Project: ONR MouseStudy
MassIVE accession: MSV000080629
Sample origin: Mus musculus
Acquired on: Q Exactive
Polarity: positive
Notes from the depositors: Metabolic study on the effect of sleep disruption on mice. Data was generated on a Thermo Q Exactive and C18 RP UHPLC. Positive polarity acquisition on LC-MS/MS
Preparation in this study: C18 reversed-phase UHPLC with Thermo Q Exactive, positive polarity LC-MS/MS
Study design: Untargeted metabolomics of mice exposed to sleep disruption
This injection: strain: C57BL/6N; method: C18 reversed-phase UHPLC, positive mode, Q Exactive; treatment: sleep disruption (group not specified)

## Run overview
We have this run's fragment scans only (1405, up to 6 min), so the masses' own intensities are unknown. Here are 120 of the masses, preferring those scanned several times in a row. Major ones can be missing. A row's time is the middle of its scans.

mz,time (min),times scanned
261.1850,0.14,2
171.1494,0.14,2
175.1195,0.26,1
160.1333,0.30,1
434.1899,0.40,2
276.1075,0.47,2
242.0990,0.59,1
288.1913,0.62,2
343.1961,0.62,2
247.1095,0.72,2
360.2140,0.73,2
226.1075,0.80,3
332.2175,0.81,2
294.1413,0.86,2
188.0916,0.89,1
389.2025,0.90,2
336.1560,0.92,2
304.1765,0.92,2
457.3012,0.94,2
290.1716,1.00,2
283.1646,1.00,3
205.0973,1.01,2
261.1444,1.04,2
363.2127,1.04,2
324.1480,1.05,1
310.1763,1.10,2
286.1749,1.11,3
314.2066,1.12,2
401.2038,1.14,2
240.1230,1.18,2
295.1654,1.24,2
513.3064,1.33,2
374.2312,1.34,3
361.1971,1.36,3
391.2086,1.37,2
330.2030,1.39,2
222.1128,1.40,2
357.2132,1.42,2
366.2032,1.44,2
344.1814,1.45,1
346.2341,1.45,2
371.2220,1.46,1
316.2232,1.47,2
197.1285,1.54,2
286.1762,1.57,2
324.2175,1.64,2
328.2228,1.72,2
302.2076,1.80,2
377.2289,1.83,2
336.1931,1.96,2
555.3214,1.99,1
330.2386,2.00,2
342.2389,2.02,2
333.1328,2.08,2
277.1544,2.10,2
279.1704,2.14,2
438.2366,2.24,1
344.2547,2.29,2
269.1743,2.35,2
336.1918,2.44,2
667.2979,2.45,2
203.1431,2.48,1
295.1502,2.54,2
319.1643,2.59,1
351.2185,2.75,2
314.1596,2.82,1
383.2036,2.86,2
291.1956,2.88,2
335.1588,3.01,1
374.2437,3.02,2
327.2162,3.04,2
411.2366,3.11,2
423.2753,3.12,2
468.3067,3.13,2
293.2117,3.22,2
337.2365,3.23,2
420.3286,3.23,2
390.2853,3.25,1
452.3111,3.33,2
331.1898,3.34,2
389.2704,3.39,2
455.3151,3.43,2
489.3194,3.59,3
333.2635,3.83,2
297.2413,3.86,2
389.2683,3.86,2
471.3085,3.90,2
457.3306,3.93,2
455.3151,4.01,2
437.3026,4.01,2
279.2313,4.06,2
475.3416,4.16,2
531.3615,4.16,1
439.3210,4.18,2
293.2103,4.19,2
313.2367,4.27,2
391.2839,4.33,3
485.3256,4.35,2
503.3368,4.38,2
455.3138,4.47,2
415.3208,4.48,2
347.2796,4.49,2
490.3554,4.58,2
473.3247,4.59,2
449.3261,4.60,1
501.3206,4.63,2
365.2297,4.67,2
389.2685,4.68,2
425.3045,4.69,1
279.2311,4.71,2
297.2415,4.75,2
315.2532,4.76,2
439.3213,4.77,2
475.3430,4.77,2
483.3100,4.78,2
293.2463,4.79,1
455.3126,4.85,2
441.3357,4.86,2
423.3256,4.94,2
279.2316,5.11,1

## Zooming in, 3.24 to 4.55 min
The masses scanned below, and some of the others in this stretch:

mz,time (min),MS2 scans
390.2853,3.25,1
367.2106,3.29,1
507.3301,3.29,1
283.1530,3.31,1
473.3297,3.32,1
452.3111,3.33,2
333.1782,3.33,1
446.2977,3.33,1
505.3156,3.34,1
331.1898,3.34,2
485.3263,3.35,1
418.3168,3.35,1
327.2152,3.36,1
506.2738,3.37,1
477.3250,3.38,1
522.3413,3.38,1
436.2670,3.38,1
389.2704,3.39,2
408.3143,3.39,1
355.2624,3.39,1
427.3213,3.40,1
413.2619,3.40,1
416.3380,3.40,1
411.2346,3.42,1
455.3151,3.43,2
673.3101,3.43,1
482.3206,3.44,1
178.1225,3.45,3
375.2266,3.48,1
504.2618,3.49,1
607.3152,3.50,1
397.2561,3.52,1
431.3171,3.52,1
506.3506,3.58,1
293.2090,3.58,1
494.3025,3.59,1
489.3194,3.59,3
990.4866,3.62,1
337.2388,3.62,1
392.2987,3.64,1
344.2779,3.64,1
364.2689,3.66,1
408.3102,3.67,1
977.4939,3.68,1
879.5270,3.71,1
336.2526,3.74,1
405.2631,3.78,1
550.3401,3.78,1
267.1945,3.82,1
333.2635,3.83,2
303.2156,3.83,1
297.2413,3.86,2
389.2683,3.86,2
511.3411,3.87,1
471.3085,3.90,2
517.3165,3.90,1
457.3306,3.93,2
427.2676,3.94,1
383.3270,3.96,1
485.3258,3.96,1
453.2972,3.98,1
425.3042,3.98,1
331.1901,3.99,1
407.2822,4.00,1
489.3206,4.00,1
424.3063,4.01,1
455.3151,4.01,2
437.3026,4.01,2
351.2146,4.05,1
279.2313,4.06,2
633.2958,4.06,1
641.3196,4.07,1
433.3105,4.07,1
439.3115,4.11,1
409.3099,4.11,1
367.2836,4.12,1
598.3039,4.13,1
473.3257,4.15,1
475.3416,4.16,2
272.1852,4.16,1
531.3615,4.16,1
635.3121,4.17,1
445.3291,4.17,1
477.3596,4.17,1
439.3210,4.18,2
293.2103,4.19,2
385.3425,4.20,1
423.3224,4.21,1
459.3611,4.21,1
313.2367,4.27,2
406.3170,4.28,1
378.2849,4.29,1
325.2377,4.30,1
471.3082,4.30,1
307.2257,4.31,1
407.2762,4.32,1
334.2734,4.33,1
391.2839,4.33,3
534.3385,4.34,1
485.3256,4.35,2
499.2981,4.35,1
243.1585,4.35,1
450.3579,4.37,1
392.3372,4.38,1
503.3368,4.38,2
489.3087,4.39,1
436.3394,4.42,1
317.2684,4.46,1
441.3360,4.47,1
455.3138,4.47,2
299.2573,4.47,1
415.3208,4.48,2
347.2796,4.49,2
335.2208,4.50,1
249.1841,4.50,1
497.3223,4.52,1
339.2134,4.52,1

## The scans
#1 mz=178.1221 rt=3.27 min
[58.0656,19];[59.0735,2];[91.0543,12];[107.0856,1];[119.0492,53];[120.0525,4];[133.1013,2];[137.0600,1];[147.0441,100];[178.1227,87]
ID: Ion C11H16NO+, likely [M]+ of C11H16NO; structure open.

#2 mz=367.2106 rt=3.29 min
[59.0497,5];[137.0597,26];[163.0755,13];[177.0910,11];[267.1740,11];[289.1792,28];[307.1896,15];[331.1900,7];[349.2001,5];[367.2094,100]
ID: Ion C20H31O6+, likely [M+H]+ of C20H30O6; structure open. A better scan would help confirm this. Confidence 0.71.
Assigned peaks: 367.2094: C20H31O6+ (precursor) | 349.2001: C20H29O5+ loss of H2O | 331.1900: C20H27O4+ loss of 2 H2O | 307.1896: C18H27O4+ loss of C2H4O2 | 289.1792: C18H25O3+ loss of C2H6O3 | 267.1740: C19H23O+ | 177.0910: C11H13O2+ loss of C9H18O4 | 163.0755: C10H11O2+ | 137.0597: C8H9O2+ | 59.0497: C3H7O+

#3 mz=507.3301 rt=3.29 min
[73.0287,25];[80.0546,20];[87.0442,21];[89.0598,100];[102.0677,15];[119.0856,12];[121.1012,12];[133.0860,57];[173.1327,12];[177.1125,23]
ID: Ion C29H47O7+, likely [M+H]+ of C29H46O7; structure open. Confidence 0.73.
Assigned peaks: 173.1327: C13H17+ | 119.0856: C9H11+ | 87.0442: C4H7O2+ | 73.0287: C3H5O2+

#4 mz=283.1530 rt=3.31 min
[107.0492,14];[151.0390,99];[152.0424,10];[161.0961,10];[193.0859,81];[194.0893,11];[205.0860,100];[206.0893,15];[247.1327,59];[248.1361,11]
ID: Ion C15H23O5+, likely [M+H]+ of C15H22O5; structure open. Confidence 0.88.
Assigned peaks: 247.1327: C15H19O3+ loss of 2 H2O | 205.0860: C12H13O3+ | 193.0859: C11H13O3+ loss of C4H10O2 | 161.0961: C11H13O+ loss of C4H10O4 | 151.0390: C8H7O3+ loss of C7H16O2 | 107.0492: C7H7O+ loss of C8H16O4

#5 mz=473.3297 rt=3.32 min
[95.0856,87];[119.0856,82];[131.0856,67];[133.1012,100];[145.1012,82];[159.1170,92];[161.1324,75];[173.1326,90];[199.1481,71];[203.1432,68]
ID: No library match. Formula: undetermined. Low-mass fragments fit 173.1326 C13H17+, 161.1324 C12H17+, 159.1170 C12H15+, 145.1012 C11H13+, 131.0856 C10H11+, 119.0856 C9H11+, 95.0856 C7H11+.

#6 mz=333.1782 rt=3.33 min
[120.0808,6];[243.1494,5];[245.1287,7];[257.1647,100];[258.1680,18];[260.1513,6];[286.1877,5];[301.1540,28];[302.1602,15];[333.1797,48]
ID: Best ion formula, uncertain: C16H26N2NaO4+. The call may need more than this one scan. Confidence 0.63.
Assigned peaks: 333.1797: C16H26N2NaO4+ (precursor) | 302.1602: C15H23N2NaO3+• | 301.1540: C15H22N2NaO3+ loss of CH4O | 257.1647: C16H21N2O+ | 245.1287: C14H17N2O2+ | 243.1494: C15H19N2O+ | 120.0808: C8H10N+

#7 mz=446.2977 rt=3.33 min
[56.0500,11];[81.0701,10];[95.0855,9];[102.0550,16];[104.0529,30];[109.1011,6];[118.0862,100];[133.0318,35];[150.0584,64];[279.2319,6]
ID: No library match. Formula: undetermined. Low-mass fragments fit 118.0862 C5H12NO2+, 109.1011 C8H13+, 102.0550 C4H8NO2+, 95.0855 C7H11+, 81.0701 C6H9+, 56.0500 C3H6N+.

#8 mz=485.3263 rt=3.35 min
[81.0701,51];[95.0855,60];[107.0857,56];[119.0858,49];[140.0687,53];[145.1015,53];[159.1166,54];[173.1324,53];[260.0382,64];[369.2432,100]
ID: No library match. Formula: undetermined. Low-mass fragments fit 173.1324 C13H17+, 159.1166 C12H15+, 145.1015 C11H13+, 119.0858 C9H11+, 107.0857 C8H11+, 95.0855 C7H11+, 81.0701 C6H9+.

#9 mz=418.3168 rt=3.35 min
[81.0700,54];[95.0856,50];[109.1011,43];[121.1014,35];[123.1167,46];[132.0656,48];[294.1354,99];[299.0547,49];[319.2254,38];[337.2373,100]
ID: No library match. Formula: undetermined. Low-mass fragments fit 132.0656 C5H10NO3+, 123.1167 C9H15+, 109.1011 C8H13+, 95.0856 C7H11+, 81.0700 C6H9+.

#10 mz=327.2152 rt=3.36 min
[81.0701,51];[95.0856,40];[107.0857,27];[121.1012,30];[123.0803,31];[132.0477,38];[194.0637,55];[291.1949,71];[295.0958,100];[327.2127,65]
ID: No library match. Formula: undetermined. Neutral losses: 2 H2O to 291.1949. Low-mass fragments fit 107.0857 C8H11+, 95.0856 C7H11+, 81.0701 C6H9+.

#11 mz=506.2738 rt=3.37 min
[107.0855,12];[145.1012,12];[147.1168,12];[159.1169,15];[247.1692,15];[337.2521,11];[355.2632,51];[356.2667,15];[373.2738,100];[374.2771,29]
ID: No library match. Formula candidates: C25H41NNaO8+ 0.08. Low-mass fragments fit 159.1169 C12H15+, 147.1168 C11H15+, 145.1012 C11H13+, 107.0855 C8H11+.

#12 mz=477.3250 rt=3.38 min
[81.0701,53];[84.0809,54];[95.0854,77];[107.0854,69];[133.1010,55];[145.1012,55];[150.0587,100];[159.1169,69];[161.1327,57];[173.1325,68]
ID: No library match. Formula candidates: C26H45N4O2S+ 0.25. Low-mass fragments fit 173.1325 C13H17+, 161.1327 C12H17+, 159.1169 C12H15+, 145.1012 C11H13+, 107.0854 C8H11+, 95.0854 C7H11+, 84.0809 C5H10N+, 81.0701 C6H9+.

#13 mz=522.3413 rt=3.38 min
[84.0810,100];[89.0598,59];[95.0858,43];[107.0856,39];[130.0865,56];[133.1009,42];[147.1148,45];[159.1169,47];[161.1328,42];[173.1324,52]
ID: Best ion formula, uncertain: C29H48NO7+. Another ion of the same compound would help confirm this. Confidence 0.76.
Assigned peaks: 173.1324: C13H17+ | 161.1328: C12H17+ | 159.1169: C12H15+ | 107.0856: C8H11+ | 95.0858: C7H11+

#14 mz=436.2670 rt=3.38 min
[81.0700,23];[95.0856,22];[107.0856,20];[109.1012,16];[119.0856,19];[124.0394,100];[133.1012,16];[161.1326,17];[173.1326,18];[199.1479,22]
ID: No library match. Formula candidates: C24H38NO6+ 0.28. Low-mass fragments fit 173.1326 C13H17+, 161.1326 C12H17+, 119.0856 C9H11+, 109.1012 C8H13+, 107.0856 C8H11+, 95.0856 C7H11+, 81.0700 C6H9+.

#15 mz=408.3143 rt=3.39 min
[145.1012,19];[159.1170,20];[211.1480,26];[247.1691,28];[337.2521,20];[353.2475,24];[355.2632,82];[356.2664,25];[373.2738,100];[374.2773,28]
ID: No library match. Formula: undetermined. Low-mass fragments fit 159.1170 C12H15+, 145.1012 C11H13+.

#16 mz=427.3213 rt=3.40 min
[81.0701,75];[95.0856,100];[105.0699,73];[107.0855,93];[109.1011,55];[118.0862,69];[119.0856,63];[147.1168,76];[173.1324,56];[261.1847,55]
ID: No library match. Formula: undetermined. Low-mass fragments fit 173.1324 C13H17+, 147.1168 C11H15+, 119.0856 C9H11+, 118.0862 C5H12NO2+, 109.1011 C8H13+, 107.0855 C8H11+, 105.0699 C8H9+, 95.0856 C7H11+, 81.0701 C6H9+.

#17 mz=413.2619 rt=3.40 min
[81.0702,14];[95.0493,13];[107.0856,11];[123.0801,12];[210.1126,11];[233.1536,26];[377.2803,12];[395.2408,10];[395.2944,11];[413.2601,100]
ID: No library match. Formula: undetermined. Low-mass fragments fit 107.0856 C8H11+, 81.0702 C6H9+.

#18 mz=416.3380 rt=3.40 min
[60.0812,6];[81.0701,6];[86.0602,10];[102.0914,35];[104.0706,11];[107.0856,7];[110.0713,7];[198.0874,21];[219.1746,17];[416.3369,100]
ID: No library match. Formula: undetermined. Low-mass fragments fit 107.0856 C8H11+, 104.0706 C4H10NO2+, 86.0602 C4H8NO+, 81.0701 C6H9+, 60.0812 C3H10N+.

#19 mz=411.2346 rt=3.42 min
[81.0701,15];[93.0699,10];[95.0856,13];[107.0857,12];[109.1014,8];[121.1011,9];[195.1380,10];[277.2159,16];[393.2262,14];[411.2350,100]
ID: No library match. Formula: undetermined. Neutral losses: H2O to 393.2262. Low-mass fragments fit 109.1014 C8H13+, 107.0857 C8H11+, 95.0856 C7H11+, 93.0699 C7H9+, 81.0701 C6H9+.

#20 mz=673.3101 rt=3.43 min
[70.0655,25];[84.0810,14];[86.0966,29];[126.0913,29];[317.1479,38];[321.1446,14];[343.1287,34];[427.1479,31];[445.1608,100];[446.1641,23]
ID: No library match. Formula: undetermined. Low-mass fragments fit 86.0966 C5H12N+, 84.0810 C5H10N+, 70.0655 C4H8N+.

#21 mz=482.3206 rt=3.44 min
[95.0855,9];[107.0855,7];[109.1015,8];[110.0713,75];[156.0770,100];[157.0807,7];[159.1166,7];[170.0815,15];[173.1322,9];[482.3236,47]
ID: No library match. Formula candidates: C25H44N3O6+ 0.09. Low-mass fragments fit 173.1322 C13H17+, 170.0815 C8H12NO3+, 159.1166 C12H15+, 109.1015 C8H13+, 107.0855 C8H11+, 95.0855 C7H11+.

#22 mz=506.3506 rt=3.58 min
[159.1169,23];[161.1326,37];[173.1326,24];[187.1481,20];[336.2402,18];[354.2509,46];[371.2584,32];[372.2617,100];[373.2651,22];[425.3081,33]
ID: Best ion formula, uncertain: C29H48NO6+. A better scan would help confirm this. Confidence 0.72.
Assigned peaks: 371.2584: C24H35O3+ loss of C5H13NO3 | 336.2402: C16H34NO6+ loss of C13H14 | 187.1481: C14H19+ | 173.1326: C13H17+ | 161.1326: C12H17+ | 159.1169: C12H15+

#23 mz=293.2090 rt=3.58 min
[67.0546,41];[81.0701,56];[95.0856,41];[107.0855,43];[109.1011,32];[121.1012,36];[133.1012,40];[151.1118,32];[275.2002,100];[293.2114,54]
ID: Best ion formula, uncertain: C18H29O3+. A better scan would help confirm this. Confidence 0.88.
Assigned peaks: 293.2114: C18H29O3+ (precursor) | 275.2002: C18H27O2+ loss of H2O | 151.1118: C10H15O+ loss of C8H14O2 | 109.1011: C8H13+ loss of C10H16O3 | 107.0855: C8H11+ loss of C10H18O3 | 95.0856: C7H11+ loss of C11H18O3 | 81.0701: C6H9+ | 67.0546: C5H7+

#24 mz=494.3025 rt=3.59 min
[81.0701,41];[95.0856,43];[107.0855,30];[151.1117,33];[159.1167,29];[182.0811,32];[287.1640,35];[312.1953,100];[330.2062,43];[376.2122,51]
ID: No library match. Formula candidates: C27H45NO5P+ 0.25. Low-mass fragments fit 159.1167 C12H15+, 107.0855 C8H11+, 95.0856 C7H11+, 81.0701 C6H9+.

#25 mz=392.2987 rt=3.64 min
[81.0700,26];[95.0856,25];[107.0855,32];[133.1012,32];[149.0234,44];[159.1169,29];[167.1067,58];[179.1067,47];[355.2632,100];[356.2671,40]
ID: Best ion formula, uncertain: C20H42NO6+. Another ion of the same compound would help confirm this. Confidence 0.65.
Assigned peaks: 179.1067: C11H15O2+ | 167.1067: C10H15O2+ | 159.1169: C12H15+ | 107.0855: C8H11+ | 95.0856: C7H11+ | 81.0700: C6H9+

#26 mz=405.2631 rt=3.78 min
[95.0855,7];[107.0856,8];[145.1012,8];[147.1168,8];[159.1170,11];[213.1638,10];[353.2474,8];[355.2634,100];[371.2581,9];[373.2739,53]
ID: Best ion formula, uncertain: C24H37O5+.

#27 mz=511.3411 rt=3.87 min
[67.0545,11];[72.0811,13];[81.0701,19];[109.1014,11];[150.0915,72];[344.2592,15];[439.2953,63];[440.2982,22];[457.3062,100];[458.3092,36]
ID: Best ion formula, uncertain: C27H47N2O7+. A better scan would help confirm this. Confidence 0.62.
Assigned peaks: 457.3062: C27H41N2O4+ loss of 3 H2O | 439.2953: C27H39N2O3+ | 344.2592: C22H34NO2+ loss of C5H13NO5 | 150.0915: C9H12NO+ | 109.1014: C8H13+ | 81.0701: C6H9+ | 72.0811: C4H10N+ | 67.0545: C5H7+

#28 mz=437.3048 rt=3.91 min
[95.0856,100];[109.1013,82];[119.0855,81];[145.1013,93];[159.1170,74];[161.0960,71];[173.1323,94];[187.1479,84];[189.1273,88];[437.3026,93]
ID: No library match. Formula: undetermined. Low-mass fragments fit 173.1323 C13H17+, 159.1170 C12H15+, 145.1013 C11H13+, 119.0855 C9H11+, 109.1013 C8H13+, 95.0856 C7H11+.

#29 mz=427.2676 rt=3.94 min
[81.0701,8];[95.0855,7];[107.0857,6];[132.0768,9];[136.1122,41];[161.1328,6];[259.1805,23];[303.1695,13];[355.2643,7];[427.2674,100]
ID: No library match. Formula: undetermined. Low-mass fragments fit 161.1328 C12H17+, 136.1122 C9H14N+, 107.0857 C8H11+, 95.0855 C7H11+, 81.0701 C6H9+.

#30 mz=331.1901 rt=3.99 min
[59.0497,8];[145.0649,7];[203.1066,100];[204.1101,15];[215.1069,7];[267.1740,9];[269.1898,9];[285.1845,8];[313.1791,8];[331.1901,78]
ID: [M+H]+ of C20H26O4; best candidate, uncertain: 15-Hydroxy-7-oxodehydroabietic acid, CC(C)(O)c1ccc2c(c1)C(=O)CC1C(C)(C(=O)O)CCCC21C. Confidence 0.61.
Assigned peaks: 331.1901: C20H27O4+ (precursor) | 313.1791: C20H25O3+ loss of H2O | 285.1845: C19H25O2+ loss of CH2O2 | 269.1898: C19H25O+ loss of CH2O3 | 267.1740: C19H23O+ loss of CH2O2 + H2O | 215.1069: C14H15O2+ loss of C6H12O2 | 203.1066: C13H15O2+ loss of C7H12O2 | 145.0649: C10H9O+ loss of C10H18O3 | 59.0497: C3H7O+
Chance of each structure for C20H26O4 [M+H]+: 61% 15-Hydroxy-7-oxodehydroabietic acid, CC(C)(O)c1ccc2c(c1)C(=O)CC1C(C)(C(=O)O)CCCC21C | 39% none of these

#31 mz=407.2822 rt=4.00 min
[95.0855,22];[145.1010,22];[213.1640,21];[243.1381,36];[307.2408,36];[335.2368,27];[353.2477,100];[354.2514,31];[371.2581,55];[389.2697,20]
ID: Likely 3-alpha-7-beta-12-keto, CC(CCC(=O)O)C1CCC2C3C(O)CC4CC(O)CCC4(C)C3CC(=O)C12C (C24H38O5, [M+H]+). Confidence 0.72. Class: Steroids and steroid derivatives.
Assigned peaks: 389.2697: C24H37O4+ loss of H2O | 371.2581: C24H35O3+ loss of 2 H2O | 353.2477: C24H33O2+ loss of 3 H2O | 335.2368: C24H31O+ | 307.2408: C23H31+ | 213.1640: C16H21+ loss of C8H18O5 | 145.1010: C11H13+ | 95.0855: C7H11+
Chance of each structure for C24H38O5 [M+H]+: 72% 3-alpha-7-beta-12-keto, CC(CCC(=O)O)C1CCC2C3C(O)CC4CC(O)CCC4(C)C3CC(=O)C12C | 28% none of these

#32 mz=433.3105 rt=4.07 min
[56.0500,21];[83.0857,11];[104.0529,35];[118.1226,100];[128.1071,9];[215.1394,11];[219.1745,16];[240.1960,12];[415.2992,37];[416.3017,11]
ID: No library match. Formula candidates: C22H45N2O4S+ 0.10. Neutral losses: H2O to 415.2992. Low-mass fragments fit 118.1226 C6H16NO+, 83.0857 C6H11+, 56.0500 C3H6N+.

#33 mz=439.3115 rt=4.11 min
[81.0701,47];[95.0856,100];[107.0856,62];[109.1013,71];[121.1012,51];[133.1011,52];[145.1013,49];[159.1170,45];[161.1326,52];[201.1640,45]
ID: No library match. Formula candidates: C31H39N2+ 0.09. Low-mass fragments fit 161.1326 C12H17+, 159.1170 C12H15+, 145.1013 C11H13+, 109.1013 C8H13+, 107.0856 C8H11+, 95.0856 C7H11+, 81.0701 C6H9+.

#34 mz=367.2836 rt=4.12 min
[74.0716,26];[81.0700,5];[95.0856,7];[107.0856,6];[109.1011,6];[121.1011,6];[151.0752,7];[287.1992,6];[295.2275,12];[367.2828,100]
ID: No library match. Formula: undetermined. Low-mass fragments fit 109.1011 C8H13+, 107.0856 C8H11+, 95.0856 C7H11+, 81.0700 C6H9+, 74.0716 C2H8N3+.

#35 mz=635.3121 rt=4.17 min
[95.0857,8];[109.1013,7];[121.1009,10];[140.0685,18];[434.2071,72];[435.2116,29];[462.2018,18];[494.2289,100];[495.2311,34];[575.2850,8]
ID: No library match. Formula: undetermined. Low-mass fragments fit 109.1013 C8H13+, 95.0857 C7H11+.

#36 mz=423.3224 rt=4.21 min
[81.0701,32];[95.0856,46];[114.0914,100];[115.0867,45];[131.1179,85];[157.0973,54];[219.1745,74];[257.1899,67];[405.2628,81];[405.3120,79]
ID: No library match. Formula: undetermined. Neutral losses: H2O to 405.3120. Low-mass fragments fit 115.0867 C5H11N2O+, 95.0856 C7H11+, 81.0701 C6H9+.

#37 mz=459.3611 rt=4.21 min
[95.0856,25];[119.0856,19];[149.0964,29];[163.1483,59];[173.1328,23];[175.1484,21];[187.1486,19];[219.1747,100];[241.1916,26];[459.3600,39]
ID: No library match. Formula candidates: C33H47O+ 0.60; C25H51N2O3S+ 0.18. Under C33H47O+: peaks explained: 219.1747 C15H23O+, 187.1486 C14H19+, 175.1484 C13H19+, 173.1328 C13H17+, 163.1483 C12H19+, 149.0964 C10H13O+, 119.0856 C9H11+, 95.0856 C7H11+.

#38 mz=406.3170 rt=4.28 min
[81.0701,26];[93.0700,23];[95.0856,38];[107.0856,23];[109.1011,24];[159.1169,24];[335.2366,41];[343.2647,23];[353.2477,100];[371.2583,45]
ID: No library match. Formula: undetermined. Low-mass fragments fit 159.1169 C12H15+, 109.1011 C8H13+, 107.0856 C8H11+, 95.0856 C7H11+, 93.0700 C7H9+, 81.0701 C6H9+.

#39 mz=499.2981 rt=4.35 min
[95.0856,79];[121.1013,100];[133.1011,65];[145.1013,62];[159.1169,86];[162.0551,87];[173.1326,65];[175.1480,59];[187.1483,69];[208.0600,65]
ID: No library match. Formula: undetermined. Low-mass fragments fit 173.1326 C13H17+, 159.1169 C12H15+, 145.1013 C11H13+, 95.0856 C7H11+.

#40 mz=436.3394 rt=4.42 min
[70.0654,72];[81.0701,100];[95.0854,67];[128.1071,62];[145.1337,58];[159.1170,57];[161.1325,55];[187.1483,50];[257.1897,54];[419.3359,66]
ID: Ion formula C26H46NO4+; adduct and structure open. A better scan would help confirm this. Confidence 0.90.
Assigned peaks: 187.1483: C14H19+ | 161.1325: C12H17+ | 159.1170: C12H15+ | 95.0854: C7H11+ | 81.0701: C6H9+

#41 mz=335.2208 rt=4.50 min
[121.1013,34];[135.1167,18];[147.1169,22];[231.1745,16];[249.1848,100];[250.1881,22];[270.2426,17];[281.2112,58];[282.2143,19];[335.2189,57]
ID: Ion C18H32NaO4+, likely [M+Na]+ of C18H32O4; structure open. Confidence 0.81.
Assigned peaks: 335.2189: C18H32NaO4+ (precursor) | 281.2112: C17H29O3+ loss of CH3NaO | 249.1848: C16H25O2+ | 231.1745: C16H23O+ | 147.1169: C11H15+ | 135.1167: C10H15+

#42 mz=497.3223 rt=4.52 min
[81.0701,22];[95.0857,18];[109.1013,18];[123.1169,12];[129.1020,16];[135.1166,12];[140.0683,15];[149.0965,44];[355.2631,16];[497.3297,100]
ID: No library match. Formula candidates: C26H45N2O7+ 0.74. Under C26H45N2O7+: fragments: 355.2631 C24H35O2+, 149.0965 C10H13O+, 135.1166 C10H15+, 129.1020 C6H13N2O+, 123.1169 C9H15+, 109.1013 C8H13+, 95.0857 C7H11+, 81.0701 C6H9+.

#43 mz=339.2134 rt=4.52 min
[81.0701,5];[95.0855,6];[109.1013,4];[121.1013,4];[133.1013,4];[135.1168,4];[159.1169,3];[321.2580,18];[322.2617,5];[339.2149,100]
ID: Ion C17H32NaO5+, likely [M+Na]+ of C17H32O5; structure open. Another ion of the same compound would help confirm this. Confidence 0.88.
Assigned peaks: 339.2149: C17H32NaO5+ (precursor) | 159.1169: C12H15+ | 135.1168: C10H15+ | 109.1013: C8H13+ | 95.0855: C7H11+ | 81.0701: C6H9+

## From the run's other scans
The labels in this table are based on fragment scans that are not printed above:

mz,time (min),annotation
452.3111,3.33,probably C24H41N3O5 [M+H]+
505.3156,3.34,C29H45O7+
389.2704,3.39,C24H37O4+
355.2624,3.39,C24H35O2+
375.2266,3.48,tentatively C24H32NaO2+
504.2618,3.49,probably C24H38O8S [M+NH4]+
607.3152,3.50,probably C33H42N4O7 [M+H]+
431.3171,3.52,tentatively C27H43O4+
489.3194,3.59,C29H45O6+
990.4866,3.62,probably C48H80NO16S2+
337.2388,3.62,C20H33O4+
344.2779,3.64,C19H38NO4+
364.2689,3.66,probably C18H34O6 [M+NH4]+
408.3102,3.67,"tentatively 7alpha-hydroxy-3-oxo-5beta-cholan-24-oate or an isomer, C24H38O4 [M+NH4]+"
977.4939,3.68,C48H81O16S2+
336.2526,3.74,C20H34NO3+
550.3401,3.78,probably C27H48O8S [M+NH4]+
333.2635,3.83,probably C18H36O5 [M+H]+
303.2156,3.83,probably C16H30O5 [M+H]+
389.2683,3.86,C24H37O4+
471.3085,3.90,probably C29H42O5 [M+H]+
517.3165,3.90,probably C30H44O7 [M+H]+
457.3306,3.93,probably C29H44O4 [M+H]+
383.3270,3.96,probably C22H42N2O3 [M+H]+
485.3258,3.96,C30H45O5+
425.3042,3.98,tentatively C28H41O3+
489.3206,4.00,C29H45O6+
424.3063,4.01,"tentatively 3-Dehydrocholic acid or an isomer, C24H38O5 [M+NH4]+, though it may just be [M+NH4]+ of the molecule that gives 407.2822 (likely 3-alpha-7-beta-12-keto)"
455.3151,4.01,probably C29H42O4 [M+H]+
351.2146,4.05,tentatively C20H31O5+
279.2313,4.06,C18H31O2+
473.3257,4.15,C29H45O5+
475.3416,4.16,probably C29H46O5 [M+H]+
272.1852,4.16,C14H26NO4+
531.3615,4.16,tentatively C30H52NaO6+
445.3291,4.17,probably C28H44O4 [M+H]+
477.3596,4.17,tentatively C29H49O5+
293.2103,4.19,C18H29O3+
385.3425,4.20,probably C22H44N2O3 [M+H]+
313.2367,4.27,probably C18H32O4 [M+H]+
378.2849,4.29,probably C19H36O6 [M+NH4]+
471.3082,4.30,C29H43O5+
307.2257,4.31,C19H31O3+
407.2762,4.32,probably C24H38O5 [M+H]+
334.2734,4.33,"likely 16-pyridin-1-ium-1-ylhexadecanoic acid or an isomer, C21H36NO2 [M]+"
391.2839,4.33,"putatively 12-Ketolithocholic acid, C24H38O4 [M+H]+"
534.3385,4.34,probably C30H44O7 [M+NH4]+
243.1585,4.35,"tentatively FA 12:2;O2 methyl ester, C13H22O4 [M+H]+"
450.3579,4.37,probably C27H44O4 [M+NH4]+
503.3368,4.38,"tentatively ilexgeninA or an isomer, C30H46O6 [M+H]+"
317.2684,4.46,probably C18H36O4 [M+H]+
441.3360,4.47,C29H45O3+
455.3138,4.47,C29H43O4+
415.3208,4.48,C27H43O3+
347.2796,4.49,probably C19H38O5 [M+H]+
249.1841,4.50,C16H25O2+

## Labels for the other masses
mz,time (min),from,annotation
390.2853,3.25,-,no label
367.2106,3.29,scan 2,probably C20H30O6 [M+H]+
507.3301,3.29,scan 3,probably C29H46O7 [M+H]+
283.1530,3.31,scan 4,probably C15H22O5 [M+H]+
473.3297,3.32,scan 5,no label
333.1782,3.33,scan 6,tentatively C16H26N2NaO4+
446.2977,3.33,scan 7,no label
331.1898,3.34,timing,probably [M+H-2H2O]+ of the molecule that gives 367.2106 (C20H30O6)
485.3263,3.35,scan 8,no label
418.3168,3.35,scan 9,no label
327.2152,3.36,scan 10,no label
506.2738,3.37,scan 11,no label
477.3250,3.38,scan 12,no label
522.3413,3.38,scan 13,tentatively C29H48NO7+
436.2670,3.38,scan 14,no label
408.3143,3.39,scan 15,no label
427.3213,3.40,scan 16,no label
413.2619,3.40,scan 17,no label
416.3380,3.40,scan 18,no label
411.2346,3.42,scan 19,no label
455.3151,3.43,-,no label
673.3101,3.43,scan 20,no label
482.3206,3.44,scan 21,no label
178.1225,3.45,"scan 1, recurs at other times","probably C11H16NO [M]+ (perhaps background, or a peak's tail)"
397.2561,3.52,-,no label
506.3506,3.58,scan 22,tentatively C29H48NO6+
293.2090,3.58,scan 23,tentatively C18H29O3+
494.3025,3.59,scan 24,no label
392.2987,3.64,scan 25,tentatively C20H42NO6+
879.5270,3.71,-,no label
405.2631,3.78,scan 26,tentatively C24H37O5+
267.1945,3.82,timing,probably [M+H-2H2O]+ of the molecule that gives 303.2156 (C16H30O5)
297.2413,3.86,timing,probably [M+H-2H2O]+ of the molecule that gives 333.2635 (C18H36O5)
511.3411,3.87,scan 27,tentatively C27H47N2O7+
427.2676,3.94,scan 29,no label
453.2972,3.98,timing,probably [M+H-H2O]+ of the molecule that gives 471.3085 (C29H42O5)
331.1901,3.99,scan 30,"tentatively 15-Hydroxy-7-oxodehydroabietic acid, C20H26O4 [M+H]+"
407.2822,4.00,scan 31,"likely 3-alpha-7-beta-12-keto, C24H38O5 [M+H]+"
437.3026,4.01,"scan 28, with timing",probably [M+H-H2O]+ of the molecule that gives 455.3151 (C29H42O4)
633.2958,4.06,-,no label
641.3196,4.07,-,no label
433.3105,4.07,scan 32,no label
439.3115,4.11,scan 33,no label
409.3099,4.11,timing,probably [M+H-2H2O]+ of the molecule that gives 445.3291 (C28H44O4)
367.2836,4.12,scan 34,no label
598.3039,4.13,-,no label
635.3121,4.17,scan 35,no label
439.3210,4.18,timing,probably [M+H-2H2O]+ of the molecule that gives 475.3416 (C29H46O5)
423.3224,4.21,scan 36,no label
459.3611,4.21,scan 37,no label
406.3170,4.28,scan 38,no label
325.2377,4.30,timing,probably [M+H-2H2O]+ of the molecule that gives 378.2849 (C19H36O6)
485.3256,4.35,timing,probably [M+H-H2O]+ of the molecule that gives 503.3368 (tentatively ilexgeninA or an isomer)
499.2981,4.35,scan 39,no label
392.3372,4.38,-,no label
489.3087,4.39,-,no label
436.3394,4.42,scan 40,probably C26H46NO4+
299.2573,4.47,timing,probably [M+H-H2O]+ of the molecule that gives 317.2684 (C18H36O4)
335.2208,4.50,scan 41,probably C18H32O4 [M+Na]+
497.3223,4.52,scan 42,no label
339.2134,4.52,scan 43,probably C17H32O5 [M+Na]+

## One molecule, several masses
- At 3.29 min, 2 masses probably come from one molecule, C20H30O6: 367.2106 [M+H]+ and 331.1898 [M+H-2H2O]+.
- At 3.83 min, 2 masses probably come from one molecule, C18H36O5: 333.2635 [M+H]+ and 297.2413 [M+H-2H2O]+.
- At 3.83 min, 2 masses probably come from one molecule, C16H30O5: 303.2156 [M+H]+ and 267.1945 [M+H-2H2O]+.
- At 3.90 min, 2 masses probably come from one molecule, C29H42O5: 471.3085 [M+H]+ and 453.2972 [M+H-H2O]+.
- At 4.01 min, 2 masses probably come from one molecule, C29H42O4: 455.3151 [M+H]+ and 437.3026 [M+H-H2O]+.
- At 4.16 min, 2 masses probably come from one molecule, C29H46O5: 475.3416 [M+H]+ and 439.3210 [M+H-2H2O]+.
- At 4.17 min, 2 masses probably come from one molecule, C28H44O4: 445.3291 [M+H]+ and 409.3099 [M+H-2H2O]+.
- At 4.29 min, 2 masses probably come from one molecule, C19H36O6: 378.2849 [M+NH4]+ and 325.2377 [M+H-2H2O]+.
- At 4.38 min, 2 masses probably come from one molecule, tentatively ilexgeninA or an isomer (C30H46O6): 503.3368 [M+H]+ and 485.3256 [M+H-H2O]+.
- At 4.46 min, 2 masses probably come from one molecule, C18H36O4: 317.2684 [M+H]+ and 299.2573 [M+H-H2O]+.